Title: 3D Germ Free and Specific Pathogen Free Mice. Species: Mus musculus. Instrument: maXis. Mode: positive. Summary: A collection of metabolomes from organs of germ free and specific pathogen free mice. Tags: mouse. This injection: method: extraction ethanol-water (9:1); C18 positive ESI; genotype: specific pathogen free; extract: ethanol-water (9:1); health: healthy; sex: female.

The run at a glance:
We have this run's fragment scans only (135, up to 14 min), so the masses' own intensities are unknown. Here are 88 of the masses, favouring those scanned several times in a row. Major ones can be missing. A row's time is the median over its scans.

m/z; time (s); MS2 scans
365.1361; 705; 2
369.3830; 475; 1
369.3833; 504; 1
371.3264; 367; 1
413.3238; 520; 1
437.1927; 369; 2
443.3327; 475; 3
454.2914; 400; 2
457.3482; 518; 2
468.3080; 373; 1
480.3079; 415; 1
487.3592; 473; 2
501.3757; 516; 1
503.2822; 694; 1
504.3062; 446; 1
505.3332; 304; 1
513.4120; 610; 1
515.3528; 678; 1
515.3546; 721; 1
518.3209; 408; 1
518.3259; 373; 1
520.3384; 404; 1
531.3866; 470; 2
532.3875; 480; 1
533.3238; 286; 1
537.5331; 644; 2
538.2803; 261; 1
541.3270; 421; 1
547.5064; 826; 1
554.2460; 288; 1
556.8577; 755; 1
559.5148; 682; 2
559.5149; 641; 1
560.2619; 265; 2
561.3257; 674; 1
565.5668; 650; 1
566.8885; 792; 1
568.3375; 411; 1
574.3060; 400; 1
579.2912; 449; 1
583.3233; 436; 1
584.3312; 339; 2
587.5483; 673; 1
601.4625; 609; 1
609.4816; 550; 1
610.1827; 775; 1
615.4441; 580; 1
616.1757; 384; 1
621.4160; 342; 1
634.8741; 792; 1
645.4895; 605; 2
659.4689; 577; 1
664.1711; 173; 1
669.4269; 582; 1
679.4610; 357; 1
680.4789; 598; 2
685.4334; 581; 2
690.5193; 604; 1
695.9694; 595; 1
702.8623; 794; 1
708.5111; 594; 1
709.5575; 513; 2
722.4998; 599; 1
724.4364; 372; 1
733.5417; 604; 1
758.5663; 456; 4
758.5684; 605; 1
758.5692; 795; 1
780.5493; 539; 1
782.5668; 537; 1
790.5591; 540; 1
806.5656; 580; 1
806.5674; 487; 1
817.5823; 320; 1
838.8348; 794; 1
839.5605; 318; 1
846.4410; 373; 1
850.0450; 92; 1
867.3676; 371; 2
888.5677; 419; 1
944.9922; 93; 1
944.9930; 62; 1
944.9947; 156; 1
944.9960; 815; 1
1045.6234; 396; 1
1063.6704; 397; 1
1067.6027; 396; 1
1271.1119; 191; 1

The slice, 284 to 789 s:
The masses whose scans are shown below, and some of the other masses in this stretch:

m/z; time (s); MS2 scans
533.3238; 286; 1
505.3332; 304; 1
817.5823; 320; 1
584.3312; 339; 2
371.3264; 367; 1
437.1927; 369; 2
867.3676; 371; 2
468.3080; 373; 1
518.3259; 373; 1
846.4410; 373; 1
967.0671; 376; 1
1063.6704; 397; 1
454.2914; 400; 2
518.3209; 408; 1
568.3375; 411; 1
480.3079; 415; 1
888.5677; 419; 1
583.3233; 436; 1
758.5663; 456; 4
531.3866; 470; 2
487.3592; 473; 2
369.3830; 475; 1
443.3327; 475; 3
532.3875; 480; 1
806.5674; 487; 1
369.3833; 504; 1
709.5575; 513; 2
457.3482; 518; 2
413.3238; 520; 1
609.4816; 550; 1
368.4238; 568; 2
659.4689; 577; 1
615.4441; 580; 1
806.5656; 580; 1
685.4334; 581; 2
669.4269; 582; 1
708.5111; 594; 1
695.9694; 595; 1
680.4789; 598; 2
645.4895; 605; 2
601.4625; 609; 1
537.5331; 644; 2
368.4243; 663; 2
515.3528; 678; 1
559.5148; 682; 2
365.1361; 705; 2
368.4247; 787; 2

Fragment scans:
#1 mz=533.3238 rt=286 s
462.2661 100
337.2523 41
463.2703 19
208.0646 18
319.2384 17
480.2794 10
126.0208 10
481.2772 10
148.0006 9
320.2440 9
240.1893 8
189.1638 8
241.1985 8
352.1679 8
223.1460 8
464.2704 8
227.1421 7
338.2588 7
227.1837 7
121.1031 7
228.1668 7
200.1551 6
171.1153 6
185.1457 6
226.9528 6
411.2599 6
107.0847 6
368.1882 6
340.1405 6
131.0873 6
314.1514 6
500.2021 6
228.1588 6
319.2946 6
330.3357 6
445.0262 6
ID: Taurocholic acid, CC(CCC(=O)NCCS(=O)(=O)O)C1CCC2C3C(O)CC4CC(O)CCC4(C)C3CC(O)C12C or a close isomer (C26H45NO7S, [M+NH4]+). Class: Steroids and steroid derivatives.
Peaks:
  107.0847: C8H11+
  189.1638: C14H21+
  208.0646: C7H14NO4S+
  227.1421: C16H19O+
  227.1837: C14H27S+
  228.1588: C12H22NO3+
  241.1985: C15H29S+
  319.2384: C19H31N2O2+
  319.2946: C17H39N2O3+
  320.2440: C16H34NO5+
  330.3357: C20H44NO2+
  340.1405: C13H26NO7S+
  462.2661: C26H40NO4S+
  480.2794: C26H42NO5S+
Ranked candidates for C26H45NO7S [M+NH4]+:
  Taurocholic acid, CC(CCC(=O)NCCS(=O)(=O)O)C1CCC2C3C(O)CC4CC(O)CCC4(C)C3CC(O)C12C: 0.44
  CC(CCC(=O)NCCS(=O)(=O)O)C1CCC2C3(O)CCC4CC(O)CCC4(C)C3CC(O)C12C: 0.05
  CC1CC(O)CC2CC(O)C3C(CC(O)C4(C)C(C(C)CCC(=O)NCCS(=O)(=O)O)CCC34)C12: 0.03
  not listed: 0.48

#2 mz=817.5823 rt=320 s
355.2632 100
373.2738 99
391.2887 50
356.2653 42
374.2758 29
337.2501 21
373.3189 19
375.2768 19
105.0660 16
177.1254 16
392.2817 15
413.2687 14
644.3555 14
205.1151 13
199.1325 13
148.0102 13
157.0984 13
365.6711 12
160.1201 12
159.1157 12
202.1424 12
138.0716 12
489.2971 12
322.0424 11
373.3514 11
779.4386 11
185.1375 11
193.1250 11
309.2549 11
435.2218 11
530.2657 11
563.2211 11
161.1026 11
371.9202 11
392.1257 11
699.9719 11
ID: Ion formula C48H81O10+; adduct and structure open. Much of the strong signal is not assigned to this ion.

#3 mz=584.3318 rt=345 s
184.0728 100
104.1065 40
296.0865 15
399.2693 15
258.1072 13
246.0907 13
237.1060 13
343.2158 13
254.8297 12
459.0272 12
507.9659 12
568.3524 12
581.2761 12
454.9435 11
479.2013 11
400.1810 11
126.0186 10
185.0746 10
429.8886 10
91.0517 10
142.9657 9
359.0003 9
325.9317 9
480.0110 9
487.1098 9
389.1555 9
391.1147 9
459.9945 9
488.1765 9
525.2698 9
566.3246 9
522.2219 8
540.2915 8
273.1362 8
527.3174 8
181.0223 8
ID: Tentatively the lipid PC 22:4;O (C30H52NO9P, [M+H-H2O]+).
Peaks:
  104.1065: C5H14NO+
  126.0186: C5H4NO3+
  184.0728: C5H15NO4P+
  246.0907: C17H12NO+
  343.2158: C21H29NO3+•
  399.2693: C29H35O+
  566.3246: C30H49NO7P+

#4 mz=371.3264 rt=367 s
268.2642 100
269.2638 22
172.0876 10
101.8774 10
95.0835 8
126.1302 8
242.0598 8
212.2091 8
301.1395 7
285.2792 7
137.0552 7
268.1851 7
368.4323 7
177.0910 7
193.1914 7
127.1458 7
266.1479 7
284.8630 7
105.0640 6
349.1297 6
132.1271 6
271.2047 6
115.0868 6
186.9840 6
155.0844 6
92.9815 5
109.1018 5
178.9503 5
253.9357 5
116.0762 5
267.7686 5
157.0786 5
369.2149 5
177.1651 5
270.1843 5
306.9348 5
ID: Ion formula C21H43N2O3+; adduct and structure open.
Peaks:
  109.1018: C8H13+
  115.0868: C5H11N2O+
  177.0910: C11H13O2+
  268.2642: C17H34NO+
  285.2792: C18H37O2+

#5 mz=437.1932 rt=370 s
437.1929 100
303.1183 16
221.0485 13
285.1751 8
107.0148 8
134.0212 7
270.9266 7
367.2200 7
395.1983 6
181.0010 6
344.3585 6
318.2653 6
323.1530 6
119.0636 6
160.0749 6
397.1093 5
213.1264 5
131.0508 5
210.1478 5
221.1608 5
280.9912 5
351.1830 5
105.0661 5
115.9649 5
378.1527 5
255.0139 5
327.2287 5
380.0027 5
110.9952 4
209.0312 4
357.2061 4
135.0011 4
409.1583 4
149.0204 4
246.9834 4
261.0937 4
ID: Ion formula probably C24H30NaO6+. A better scan would help confirm this.

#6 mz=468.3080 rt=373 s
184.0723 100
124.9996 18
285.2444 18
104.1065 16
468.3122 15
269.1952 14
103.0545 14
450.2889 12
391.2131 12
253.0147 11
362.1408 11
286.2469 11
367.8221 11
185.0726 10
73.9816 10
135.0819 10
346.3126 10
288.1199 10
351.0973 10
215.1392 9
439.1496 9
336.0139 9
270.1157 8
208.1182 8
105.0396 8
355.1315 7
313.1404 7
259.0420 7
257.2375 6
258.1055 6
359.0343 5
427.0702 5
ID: lysophosphatidylcholine; LPC 14:0; C22H46NO7P; [M+H]+. The spectrum gives chain length, not branching or attachment site.
Peaks:
  103.0545: C8H7+
  104.1065: C5H14NO+
  124.9996: C2H6O4P+
  184.0723: C5H15NO4P+
  285.2444: C20H31N+•
  288.1199: C9H23NO7P+
  313.1404: C12H26O7P+
  468.3122: precursor

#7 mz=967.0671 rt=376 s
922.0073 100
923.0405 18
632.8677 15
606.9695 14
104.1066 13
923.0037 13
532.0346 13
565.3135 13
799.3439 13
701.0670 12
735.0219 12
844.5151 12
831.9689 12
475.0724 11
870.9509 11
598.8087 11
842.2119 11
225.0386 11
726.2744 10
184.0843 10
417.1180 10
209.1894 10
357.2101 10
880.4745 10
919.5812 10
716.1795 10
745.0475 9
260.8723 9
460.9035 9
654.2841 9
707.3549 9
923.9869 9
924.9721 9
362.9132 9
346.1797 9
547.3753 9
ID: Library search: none. No confident formula. Losses from the precursor: C2H7N to 922.0073. Fragments with one fitting formula: 104.1066 C5H14NO+.

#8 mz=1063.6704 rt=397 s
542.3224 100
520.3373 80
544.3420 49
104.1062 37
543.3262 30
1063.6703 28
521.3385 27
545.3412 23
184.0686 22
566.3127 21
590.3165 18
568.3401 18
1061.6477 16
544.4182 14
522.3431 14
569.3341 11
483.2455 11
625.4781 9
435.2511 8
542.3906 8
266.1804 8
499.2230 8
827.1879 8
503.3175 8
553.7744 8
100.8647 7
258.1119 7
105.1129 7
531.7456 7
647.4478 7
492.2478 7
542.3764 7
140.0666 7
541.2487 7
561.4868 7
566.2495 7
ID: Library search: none. No confident formula. Fragments with one fitting formula: 105.1129 C3H13N4+, 104.1062 C5H14NO+.

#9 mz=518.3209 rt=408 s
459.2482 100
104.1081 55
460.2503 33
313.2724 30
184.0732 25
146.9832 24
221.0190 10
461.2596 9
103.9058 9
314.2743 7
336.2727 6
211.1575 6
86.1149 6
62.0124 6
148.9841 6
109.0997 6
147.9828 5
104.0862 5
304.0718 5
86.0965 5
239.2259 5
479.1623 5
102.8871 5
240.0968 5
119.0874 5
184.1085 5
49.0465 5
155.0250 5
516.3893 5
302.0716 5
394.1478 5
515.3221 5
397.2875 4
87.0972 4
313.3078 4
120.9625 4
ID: Lipid LPC 16:0 (C24H50NO7P, [M+Na]+); chains and positions are not fixed.
Peaks:
  86.0965: C5H12N+
  146.9832: C4H4O4P+
  221.0190: C5H11NaO6P+
  313.2724: C19H37O3+
  397.2875: C23H42O3P+
  459.2482: C21H41NaO7P+

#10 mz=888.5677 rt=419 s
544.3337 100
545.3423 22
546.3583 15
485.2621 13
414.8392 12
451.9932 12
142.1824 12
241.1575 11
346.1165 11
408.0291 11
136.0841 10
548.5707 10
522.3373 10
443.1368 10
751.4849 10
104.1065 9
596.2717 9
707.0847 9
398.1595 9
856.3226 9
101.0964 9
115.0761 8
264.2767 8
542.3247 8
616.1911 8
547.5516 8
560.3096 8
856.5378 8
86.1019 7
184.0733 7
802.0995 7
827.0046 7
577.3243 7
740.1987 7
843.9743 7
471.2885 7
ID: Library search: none. No confident formula. Fragments with one fitting formula: 115.0761 C6H11O2+, 104.1065 C5H14NO+, 101.0964 C6H13O+.

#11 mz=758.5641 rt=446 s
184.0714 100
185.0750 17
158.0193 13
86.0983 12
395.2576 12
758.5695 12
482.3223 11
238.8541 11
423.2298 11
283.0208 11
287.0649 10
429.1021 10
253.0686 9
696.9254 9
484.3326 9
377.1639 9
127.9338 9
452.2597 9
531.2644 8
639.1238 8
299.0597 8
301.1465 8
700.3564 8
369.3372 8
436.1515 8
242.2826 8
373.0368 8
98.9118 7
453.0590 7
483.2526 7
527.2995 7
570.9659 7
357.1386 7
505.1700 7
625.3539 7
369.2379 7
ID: Ion formula probably C42H81NO8P+. A better scan would help confirm this.

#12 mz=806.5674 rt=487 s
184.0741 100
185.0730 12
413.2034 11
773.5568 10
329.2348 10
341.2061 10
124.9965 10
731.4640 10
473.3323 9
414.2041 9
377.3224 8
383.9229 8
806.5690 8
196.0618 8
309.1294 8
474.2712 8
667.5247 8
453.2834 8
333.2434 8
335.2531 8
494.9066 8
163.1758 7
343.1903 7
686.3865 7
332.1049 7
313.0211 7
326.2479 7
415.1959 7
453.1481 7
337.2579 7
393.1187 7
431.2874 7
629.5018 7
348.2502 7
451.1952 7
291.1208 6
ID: PC 38:6, C46H80NO8P, [M+H]+; phosphatidylcholine by its class-specific fragments.
Peaks:
  184.0741: C5H15NO4P+
  291.1208: C9H24O8P+
  326.2479: C22H32NO+
  333.2434: C21H33O3+
  343.1903: C21H27O4+
  377.3224: C28H41+
  806.5690: precursor

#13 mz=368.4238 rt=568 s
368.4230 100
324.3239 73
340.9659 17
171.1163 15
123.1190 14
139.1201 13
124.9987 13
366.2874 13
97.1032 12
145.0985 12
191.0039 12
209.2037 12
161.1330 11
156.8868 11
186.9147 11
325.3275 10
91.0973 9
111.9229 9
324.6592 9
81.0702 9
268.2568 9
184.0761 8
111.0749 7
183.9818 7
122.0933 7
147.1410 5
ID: Ion formula probably C25H54N+. A better scan would help confirm this. Much of the strong signal is not assigned to this ion.

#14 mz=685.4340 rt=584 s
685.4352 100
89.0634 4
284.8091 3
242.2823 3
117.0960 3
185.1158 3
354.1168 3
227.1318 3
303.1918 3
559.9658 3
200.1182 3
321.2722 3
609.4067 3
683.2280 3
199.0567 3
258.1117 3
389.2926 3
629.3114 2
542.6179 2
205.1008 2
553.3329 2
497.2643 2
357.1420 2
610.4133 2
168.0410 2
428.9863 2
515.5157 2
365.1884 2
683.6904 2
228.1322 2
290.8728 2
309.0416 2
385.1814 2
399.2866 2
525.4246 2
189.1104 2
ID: Ion formula C42H63NaO4P+; adduct and structure open. Another ion of the same compound would help confirm this.

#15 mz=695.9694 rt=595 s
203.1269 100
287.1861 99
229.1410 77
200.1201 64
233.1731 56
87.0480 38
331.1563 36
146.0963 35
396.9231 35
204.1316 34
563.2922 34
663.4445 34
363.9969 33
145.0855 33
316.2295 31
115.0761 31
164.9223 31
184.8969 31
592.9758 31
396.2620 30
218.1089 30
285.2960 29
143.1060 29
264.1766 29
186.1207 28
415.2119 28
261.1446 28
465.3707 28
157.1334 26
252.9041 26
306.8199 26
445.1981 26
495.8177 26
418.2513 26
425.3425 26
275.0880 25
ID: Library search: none. No confident formula. Fragments with one fitting formula: 146.0963 C10H12N+, 115.0761 C6H11O2+.

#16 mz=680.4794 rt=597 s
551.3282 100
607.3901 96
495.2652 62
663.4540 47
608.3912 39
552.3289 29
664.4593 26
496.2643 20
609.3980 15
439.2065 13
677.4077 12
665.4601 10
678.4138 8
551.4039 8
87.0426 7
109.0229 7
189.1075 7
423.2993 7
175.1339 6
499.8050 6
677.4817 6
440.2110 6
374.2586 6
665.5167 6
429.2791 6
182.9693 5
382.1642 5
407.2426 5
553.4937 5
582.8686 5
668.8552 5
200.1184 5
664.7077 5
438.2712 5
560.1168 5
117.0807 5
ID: [M+NH4]+ of C42H63O4P, probably Tris(2,4-di-tert-butylphenyl)phosphate, CC(C)(C)c1ccc(OP(=O)(Oc2ccc(C(C)(C)C)cc2C(C)(C)C)Oc2ccc(C(C)(C)C)cc2C(C)(C)C)c(C(C)(C)C)c1. Class: Organic phosphoric acids and derivatives.
Peaks:
  495.2652: C30H40O4P+
  551.3282: C34H48O4P+
  607.3901: C38H56O4P+
  663.4540: C42H64O4P+
  664.4593: C42H65O4P+•
Ranked candidates for C42H63O4P [M+NH4]+:
  Tris(2,4-di-tert-butylphenyl)phosphate, CC(C)(C)c1ccc(OP(=O)(Oc2ccc(C(C)(C)C)cc2C(C)(C)C)Oc2ccc(C(C)(C)C)cc2C(C)(C)C)c(C(C)(C)C)c1: 0.77
  not listed: 0.23

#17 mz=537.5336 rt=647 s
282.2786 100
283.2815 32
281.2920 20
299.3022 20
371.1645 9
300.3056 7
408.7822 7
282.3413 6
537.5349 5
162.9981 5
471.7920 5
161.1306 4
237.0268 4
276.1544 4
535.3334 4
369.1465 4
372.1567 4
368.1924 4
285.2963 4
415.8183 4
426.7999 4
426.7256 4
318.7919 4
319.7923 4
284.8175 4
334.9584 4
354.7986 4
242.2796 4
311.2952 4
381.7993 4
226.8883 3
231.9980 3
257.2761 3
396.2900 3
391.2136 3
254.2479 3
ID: C34H69N2O2+; most likely C34H68N2O2 as [M+H]+. No structure assigned. A better scan would help confirm this.
Peaks:
  282.2786: C18H36NO+
  537.5349: precursor
Ranked candidates for C34H68N2O2 [M+H]+:
  N-[2-(hexadecanoylamino)ethyl]hexadecanamide, CCCCCCCCCCCCCCCC(=O)NCCNC(=O)CCCCCCCCCCCCCCC: 0.16
  2-hexyl-N-[2-(2-hexyldecanoylamino)ethyl]decanamide, CCCCCCCCC(CCCCCC)C(=O)NCCNC(=O)C(CCCCCC)CCCCCCCC: 0.03
  not listed: 0.81

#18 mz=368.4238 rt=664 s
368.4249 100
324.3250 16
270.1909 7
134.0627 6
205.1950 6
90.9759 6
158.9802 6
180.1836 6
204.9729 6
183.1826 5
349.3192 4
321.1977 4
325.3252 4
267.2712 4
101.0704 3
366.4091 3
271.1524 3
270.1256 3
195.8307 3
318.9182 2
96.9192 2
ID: Ion formula probably C25H54N+. A better scan would help confirm this.

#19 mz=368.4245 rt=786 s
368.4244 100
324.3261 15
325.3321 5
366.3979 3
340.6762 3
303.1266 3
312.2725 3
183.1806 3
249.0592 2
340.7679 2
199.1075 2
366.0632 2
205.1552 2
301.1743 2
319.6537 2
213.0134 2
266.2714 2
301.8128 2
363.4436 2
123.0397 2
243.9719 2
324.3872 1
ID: Ion formula probably C25H54N+. A better scan would help confirm this.

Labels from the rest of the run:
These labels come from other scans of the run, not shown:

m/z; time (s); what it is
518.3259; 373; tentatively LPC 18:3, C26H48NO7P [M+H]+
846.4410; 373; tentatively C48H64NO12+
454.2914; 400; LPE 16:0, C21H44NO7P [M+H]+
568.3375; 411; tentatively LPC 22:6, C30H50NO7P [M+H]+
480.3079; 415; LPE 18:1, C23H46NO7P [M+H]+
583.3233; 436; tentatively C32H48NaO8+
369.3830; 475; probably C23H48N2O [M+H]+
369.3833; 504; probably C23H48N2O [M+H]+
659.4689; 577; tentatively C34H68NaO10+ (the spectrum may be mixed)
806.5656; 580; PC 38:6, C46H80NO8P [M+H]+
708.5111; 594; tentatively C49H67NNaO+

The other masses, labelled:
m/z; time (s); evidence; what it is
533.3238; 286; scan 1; Taurocholic acid or an isomer, C26H45NO7S [M+NH4]+
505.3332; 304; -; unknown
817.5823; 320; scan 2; probably C48H81O10+ (the spectrum may be mixed)
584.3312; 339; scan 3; tentatively PC 22:4;O, C30H52NO9P [M+H-H2O]+
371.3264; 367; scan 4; C21H43N2O3+
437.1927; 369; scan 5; tentatively C24H30NaO6+
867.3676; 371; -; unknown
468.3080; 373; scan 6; LPC 14:0, C22H46NO7P [M+H]+
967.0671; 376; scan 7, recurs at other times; unknown (perhaps background, or a peak's tail)
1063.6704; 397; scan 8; unknown
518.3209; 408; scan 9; LPC 16:0, C24H50NO7P [M+Na]+
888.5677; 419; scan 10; unknown
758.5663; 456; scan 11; tentatively C42H81NO8P+
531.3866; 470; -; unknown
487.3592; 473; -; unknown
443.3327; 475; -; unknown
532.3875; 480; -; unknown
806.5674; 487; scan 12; PC 38:6, C46H80NO8P [M+H]+
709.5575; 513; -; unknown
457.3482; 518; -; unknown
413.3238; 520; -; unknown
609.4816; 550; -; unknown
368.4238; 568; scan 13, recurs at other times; tentatively C25H54N+ (the spectrum may be mixed) (perhaps background, or a peak's tail)
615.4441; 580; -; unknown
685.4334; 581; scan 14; probably C42H63NaO4P+
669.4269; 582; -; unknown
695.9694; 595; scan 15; unknown
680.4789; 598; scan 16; likely Tris(2,4-di-tert-butylphenyl)phosphate, C42H63O4P [M+NH4]+, usually a lab contaminant
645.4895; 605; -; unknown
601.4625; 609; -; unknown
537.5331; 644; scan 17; probably C34H68N2O2 [M+H]+
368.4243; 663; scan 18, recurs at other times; tentatively C25H54N+ (perhaps background, or a peak's tail)
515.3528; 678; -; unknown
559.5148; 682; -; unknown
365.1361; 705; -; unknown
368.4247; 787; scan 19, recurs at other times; tentatively C25H54N+ (perhaps background, or a peak's tail)